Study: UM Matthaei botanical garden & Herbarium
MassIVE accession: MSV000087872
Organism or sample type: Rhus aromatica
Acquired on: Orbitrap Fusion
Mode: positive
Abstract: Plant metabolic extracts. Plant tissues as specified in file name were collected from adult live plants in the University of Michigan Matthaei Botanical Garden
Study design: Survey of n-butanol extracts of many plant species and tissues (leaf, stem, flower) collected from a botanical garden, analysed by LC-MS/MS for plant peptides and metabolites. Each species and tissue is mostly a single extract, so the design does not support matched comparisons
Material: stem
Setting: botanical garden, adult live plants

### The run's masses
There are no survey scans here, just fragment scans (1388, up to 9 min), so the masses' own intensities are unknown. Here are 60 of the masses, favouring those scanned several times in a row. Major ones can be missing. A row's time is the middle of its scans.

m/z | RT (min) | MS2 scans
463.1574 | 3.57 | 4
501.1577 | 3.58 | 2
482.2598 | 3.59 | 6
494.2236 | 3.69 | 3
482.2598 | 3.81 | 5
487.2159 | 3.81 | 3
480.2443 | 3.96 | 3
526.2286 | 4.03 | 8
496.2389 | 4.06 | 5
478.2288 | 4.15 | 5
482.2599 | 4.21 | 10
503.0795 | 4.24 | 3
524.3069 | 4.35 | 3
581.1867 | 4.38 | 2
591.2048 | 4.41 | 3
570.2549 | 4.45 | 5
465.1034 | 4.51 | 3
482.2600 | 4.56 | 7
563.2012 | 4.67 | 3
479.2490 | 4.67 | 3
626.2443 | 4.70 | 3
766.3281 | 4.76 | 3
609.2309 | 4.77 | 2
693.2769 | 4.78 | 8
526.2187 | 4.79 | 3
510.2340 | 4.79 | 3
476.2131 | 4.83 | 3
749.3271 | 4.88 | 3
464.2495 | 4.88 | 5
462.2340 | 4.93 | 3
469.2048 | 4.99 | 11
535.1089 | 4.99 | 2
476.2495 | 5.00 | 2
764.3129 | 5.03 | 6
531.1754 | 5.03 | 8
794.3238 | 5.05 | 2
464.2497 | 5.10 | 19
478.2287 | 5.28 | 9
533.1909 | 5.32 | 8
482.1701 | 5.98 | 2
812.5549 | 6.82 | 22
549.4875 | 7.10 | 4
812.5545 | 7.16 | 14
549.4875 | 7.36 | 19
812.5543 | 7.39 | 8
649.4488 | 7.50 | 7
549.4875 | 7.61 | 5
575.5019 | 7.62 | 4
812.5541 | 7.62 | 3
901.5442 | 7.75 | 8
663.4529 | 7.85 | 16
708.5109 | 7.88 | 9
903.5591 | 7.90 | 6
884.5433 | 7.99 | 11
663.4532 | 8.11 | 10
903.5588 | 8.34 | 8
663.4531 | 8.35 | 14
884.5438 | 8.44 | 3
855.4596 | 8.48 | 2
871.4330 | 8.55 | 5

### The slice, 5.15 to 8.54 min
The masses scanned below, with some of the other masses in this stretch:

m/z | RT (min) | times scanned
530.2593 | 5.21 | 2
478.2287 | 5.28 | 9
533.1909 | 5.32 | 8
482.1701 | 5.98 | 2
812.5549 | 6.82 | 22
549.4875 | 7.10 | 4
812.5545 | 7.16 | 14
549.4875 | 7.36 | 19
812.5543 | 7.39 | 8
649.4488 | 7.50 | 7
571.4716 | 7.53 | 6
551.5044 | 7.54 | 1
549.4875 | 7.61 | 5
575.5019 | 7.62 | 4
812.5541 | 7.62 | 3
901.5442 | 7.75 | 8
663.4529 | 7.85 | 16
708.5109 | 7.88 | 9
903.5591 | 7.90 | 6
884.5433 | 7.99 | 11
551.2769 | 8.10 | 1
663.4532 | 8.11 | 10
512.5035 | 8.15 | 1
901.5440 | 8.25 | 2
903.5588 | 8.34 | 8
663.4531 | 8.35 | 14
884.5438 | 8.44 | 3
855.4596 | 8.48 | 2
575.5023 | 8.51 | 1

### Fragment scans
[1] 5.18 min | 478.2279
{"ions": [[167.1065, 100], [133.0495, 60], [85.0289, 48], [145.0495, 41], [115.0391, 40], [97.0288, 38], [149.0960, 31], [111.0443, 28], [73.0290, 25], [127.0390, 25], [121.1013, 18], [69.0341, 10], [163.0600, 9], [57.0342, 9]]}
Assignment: Ion C21H36NO11+, likely [M+NH4]+ of C21H32O11; structure open.
Ranked candidates for C21H32O11 [M+NH4]+:
C=C(C)C1CC=C(C(=O)OC2OC(COC3OCC(O)C(O)C3O)C(O)C(O)C2O)CC1 (0.05)
CC1(C)C2CC=C(C(=O)OC3OC(COC4OCC(O)C(O)C4O)C(O)C(O)C3O)C1C2 (0.05)
other (0.90)
Peaks:
167.1065 = C10H15O2+
163.0600 = C6H11O5+
149.0960 = C10H13O+
145.0495 = C6H9O4+
133.0495 = C5H9O4+
127.0390 = C6H7O3+
121.1013 = C9H13+
115.0391 = C5H7O3+
111.0443 = C6H7O2+
97.0288 = C5H5O2+
85.0289 = C4H5O2+
73.0290 = C3H5O2+
69.0341 = C4H5O+
57.0342 = C3H5O+

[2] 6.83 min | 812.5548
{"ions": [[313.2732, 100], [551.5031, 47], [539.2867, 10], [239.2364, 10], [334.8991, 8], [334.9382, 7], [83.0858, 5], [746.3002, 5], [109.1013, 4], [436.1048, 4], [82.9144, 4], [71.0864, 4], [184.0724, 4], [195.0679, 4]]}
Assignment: sulfoquinovosyldiacylglycerol; SQDG 16:0_16:0; C41H78O12S; [M+NH4]+. The spectrum gives chain length, not branching or attachment site.
Peaks:
551.5031 = C35H67O4+
539.2867 = C25H47O10S+
313.2732 = C19H37O3+
239.2364 = C16H31O+
109.1013 = C8H13+
83.0858 = C6H11+

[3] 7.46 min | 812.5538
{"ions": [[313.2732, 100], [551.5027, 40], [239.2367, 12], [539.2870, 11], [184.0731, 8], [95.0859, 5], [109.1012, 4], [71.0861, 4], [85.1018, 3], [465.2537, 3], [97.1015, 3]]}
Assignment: SQDG 16:0_16:0, C41H78O12S, [M+NH4]+; sulfoquinovosyldiacylglycerol by its class-specific fragments.
Peaks:
551.5027 = C35H67O4+
539.2870 = C25H47O10S+
313.2732 = C19H37O3+
239.2367 = C16H31O+
95.0859 = C7H11+

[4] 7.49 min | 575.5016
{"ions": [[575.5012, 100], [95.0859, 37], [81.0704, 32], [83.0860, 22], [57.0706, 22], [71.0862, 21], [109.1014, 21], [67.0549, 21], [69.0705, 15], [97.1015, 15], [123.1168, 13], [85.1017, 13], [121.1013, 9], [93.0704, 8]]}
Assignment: Ion C37H67O4+, likely [M+H-H2O]+ of C37H68O5; structure open. Class: Glycerolipids.
Peaks:
575.5012 = C37H67O4+ precursor
123.1168 = C9H15+
121.1013 = C9H13+
109.1014 = C8H13+
97.1015 = C7H13+
95.0859 = C7H11+
93.0704 = C7H9+
85.1017 = C6H13+
83.0860 = C6H11+
81.0704 = C6H9+
71.0862 = C5H11+
69.0705 = C5H9+
67.0549 = C5H7+
57.0706 = C4H9+

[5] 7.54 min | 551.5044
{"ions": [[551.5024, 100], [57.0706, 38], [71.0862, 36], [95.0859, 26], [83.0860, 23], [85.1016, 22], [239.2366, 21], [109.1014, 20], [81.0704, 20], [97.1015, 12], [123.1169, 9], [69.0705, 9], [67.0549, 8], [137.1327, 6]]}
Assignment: Composition C35H67O4+; not identified further.
Peaks:
551.5024 = C35H67O4+ precursor
239.2366 = C16H31O+
137.1327 = C10H17+
123.1169 = C9H15+
109.1014 = C8H13+
97.1015 = C7H13+
95.0859 = C7H11+
85.1016 = C6H13+
83.0860 = C6H11+
81.0704 = C6H9+
71.0862 = C5H11+
69.0705 = C5H9+
67.0549 = C5H7+
57.0706 = C4H9+

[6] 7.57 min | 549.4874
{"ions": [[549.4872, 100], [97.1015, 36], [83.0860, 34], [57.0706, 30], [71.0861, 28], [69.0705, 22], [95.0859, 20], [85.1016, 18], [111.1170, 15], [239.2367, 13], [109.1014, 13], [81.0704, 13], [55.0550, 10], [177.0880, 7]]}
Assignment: Composition C35H65O4+; not identified further.
Peaks:
549.4872 = C35H65O4+ precursor
239.2367 = C16H31O+
111.1170 = C8H15+
109.1014 = C8H13+
97.1015 = C7H13+
95.0859 = C7H11+
85.1016 = C6H13+
83.0860 = C6H11+
81.0704 = C6H9+
71.0861 = C5H11+
69.0705 = C5H9+
57.0706 = C4H9+
55.0550 = C4H7+

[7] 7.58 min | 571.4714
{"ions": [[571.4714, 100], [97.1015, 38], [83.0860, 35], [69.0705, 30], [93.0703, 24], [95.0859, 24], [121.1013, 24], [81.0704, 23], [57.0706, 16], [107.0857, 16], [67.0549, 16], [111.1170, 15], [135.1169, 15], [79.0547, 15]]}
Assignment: Composition C37H63O4+; not identified further. Class: Glycerolipids.
Peaks:
571.4714 = C37H63O4+ precursor
135.1169 = C10H15+
121.1013 = C9H13+
111.1170 = C8H15+
107.0857 = C8H11+
97.1015 = C7H13+
95.0859 = C7H11+
93.0703 = C7H9+
83.0860 = C6H11+
81.0704 = C6H9+
79.0547 = C6H7+
69.0705 = C5H9+
67.0549 = C5H7+
57.0706 = C4H9+

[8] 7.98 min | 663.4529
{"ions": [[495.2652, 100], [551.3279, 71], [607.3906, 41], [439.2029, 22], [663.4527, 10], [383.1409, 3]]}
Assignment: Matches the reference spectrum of Tris(2,4-di-tert-butylphenyl)phosphate. Formula C42H63O4P, ion [M+H]+, structure CC(C)(C)c1ccc(OP(=O)(Oc2ccc(C(C)(C)C)cc2C(C)(C)C)Oc2ccc(C(C)(C)C)cc2C(C)(C)C)c(C(C)(C)C)c1.
Peaks:
663.4527 = C42H64O4P+ precursor
607.3906 = C38H56O4P+
551.3279 = C34H48O4P+
495.2652 = C30H40O4P+
439.2029 = C26H32O4P+
383.1409 = C22H24O4P+

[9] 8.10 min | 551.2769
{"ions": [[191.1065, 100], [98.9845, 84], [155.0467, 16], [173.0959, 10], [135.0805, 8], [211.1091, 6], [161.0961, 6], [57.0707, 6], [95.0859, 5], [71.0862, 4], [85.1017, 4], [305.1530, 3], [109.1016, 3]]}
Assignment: Ion C29H44O8P+, likely [M+H]+ of C29H43O8P; structure open.
Ranked candidates for C29H43O8P [M+H]+:
CCCCOP(=O)(OCCCC)OCC(O)COc1ccc(C(C)(C)c2ccc(OCC3CO3)cc2)cc1 (in silico) (0.20)
other (0.80)
Peaks:
211.1091 = C8H20O4P+
191.1065 = C12H15O2+
173.0959 = C12H13O+
161.0961 = C11H13O+
155.0467 = C4H12O4P+
135.0805 = C9H11O+
98.9845 = H4O4P+
95.0859 = C7H11+
71.0862 = C5H11+
57.0707 = C4H9+

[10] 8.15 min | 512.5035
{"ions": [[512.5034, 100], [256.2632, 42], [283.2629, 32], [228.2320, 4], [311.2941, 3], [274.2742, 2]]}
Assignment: Composition C32H66NO3+; not identified further.
Peaks:
512.5034 = C32H66NO3+ precursor
311.2941 = C20H39O2+
283.2629 = C18H35O2+
274.2742 = C16H36NO2+
256.2632 = C16H34NO+
228.2320 = C14H30NO+

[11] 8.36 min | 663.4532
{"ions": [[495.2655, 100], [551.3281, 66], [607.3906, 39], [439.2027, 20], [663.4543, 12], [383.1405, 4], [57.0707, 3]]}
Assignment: [M+H]+ of Tris(2,4-di-tert-butylphenyl)phosphate (C42H63O4P); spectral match. CC(C)(C)c1ccc(OP(=O)(Oc2ccc(C(C)(C)C)cc2C(C)(C)C)Oc2ccc(C(C)(C)C)cc2C(C)(C)C)c(C(C)(C)C)c1 Stereochemistry is not determined.
Peaks:
663.4543 = C42H64O4P+ precursor
607.3906 = C38H56O4P+
551.3281 = C34H48O4P+
495.2655 = C30H40O4P+
439.2027 = C26H32O4P+
383.1405 = C22H24O4P+

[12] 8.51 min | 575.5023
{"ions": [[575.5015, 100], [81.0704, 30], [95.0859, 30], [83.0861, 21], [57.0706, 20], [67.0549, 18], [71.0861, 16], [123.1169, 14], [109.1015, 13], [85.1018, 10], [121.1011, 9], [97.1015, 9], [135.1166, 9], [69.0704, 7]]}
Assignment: Ion C37H67O4+, likely [M+H-H2O]+ of C37H68O5; structure open. Class: Glycerolipids.
Peaks:
575.5015 = C37H67O4+ precursor
135.1166 = C10H15+
123.1169 = C9H15+
121.1011 = C9H13+
109.1015 = C8H13+
97.1015 = C7H13+
95.0859 = C7H11+
85.1018 = C6H13+
83.0861 = C6H11+
81.0704 = C6H9+
71.0861 = C5H11+
69.0704 = C5H9+
67.0549 = C5H7+
57.0706 = C4H9+

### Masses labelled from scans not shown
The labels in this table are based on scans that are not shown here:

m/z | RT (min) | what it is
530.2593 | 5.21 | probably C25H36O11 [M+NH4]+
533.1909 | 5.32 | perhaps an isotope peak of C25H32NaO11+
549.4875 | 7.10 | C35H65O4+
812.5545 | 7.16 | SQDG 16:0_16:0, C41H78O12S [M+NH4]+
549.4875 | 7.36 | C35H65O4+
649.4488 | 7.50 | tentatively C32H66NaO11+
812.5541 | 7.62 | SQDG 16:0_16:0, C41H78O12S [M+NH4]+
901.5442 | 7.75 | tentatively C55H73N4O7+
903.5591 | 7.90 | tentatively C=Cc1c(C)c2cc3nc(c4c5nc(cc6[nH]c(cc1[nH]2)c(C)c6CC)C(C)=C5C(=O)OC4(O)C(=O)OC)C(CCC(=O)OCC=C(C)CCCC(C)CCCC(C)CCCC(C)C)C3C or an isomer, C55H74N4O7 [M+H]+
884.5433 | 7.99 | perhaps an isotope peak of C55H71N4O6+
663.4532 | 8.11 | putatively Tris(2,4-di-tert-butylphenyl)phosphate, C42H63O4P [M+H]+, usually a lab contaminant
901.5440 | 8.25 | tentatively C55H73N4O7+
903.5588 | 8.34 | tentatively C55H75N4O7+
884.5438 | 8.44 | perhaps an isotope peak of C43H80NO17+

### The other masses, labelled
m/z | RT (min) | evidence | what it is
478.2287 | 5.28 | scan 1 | probably C21H32O11 [M+NH4]+
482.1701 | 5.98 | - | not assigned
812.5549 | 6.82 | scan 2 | SQDG 16:0_16:0, C41H78O12S [M+NH4]+
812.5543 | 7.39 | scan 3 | SQDG 16:0_16:0, C41H78O12S [M+NH4]+
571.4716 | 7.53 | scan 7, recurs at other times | C37H63O4+ (perhaps background, or a peak's tail)
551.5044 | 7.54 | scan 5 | C35H67O4+
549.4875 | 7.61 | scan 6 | C35H65O4+
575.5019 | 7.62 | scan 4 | probably C37H68O5 [M+H-H2O]+
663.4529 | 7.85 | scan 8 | putatively Tris(2,4-di-tert-butylphenyl)phosphate, C42H63O4P [M+H]+, usually a lab contaminant
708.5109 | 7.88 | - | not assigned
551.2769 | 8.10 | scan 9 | probably C29H43O8P [M+H]+
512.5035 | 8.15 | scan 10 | C32H66NO3+
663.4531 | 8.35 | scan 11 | putatively Tris(2,4-di-tert-butylphenyl)phosphate, C42H63O4P [M+H]+, usually a lab contaminant
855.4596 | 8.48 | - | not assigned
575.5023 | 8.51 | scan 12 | probably C37H68O5 [M+H-H2O]+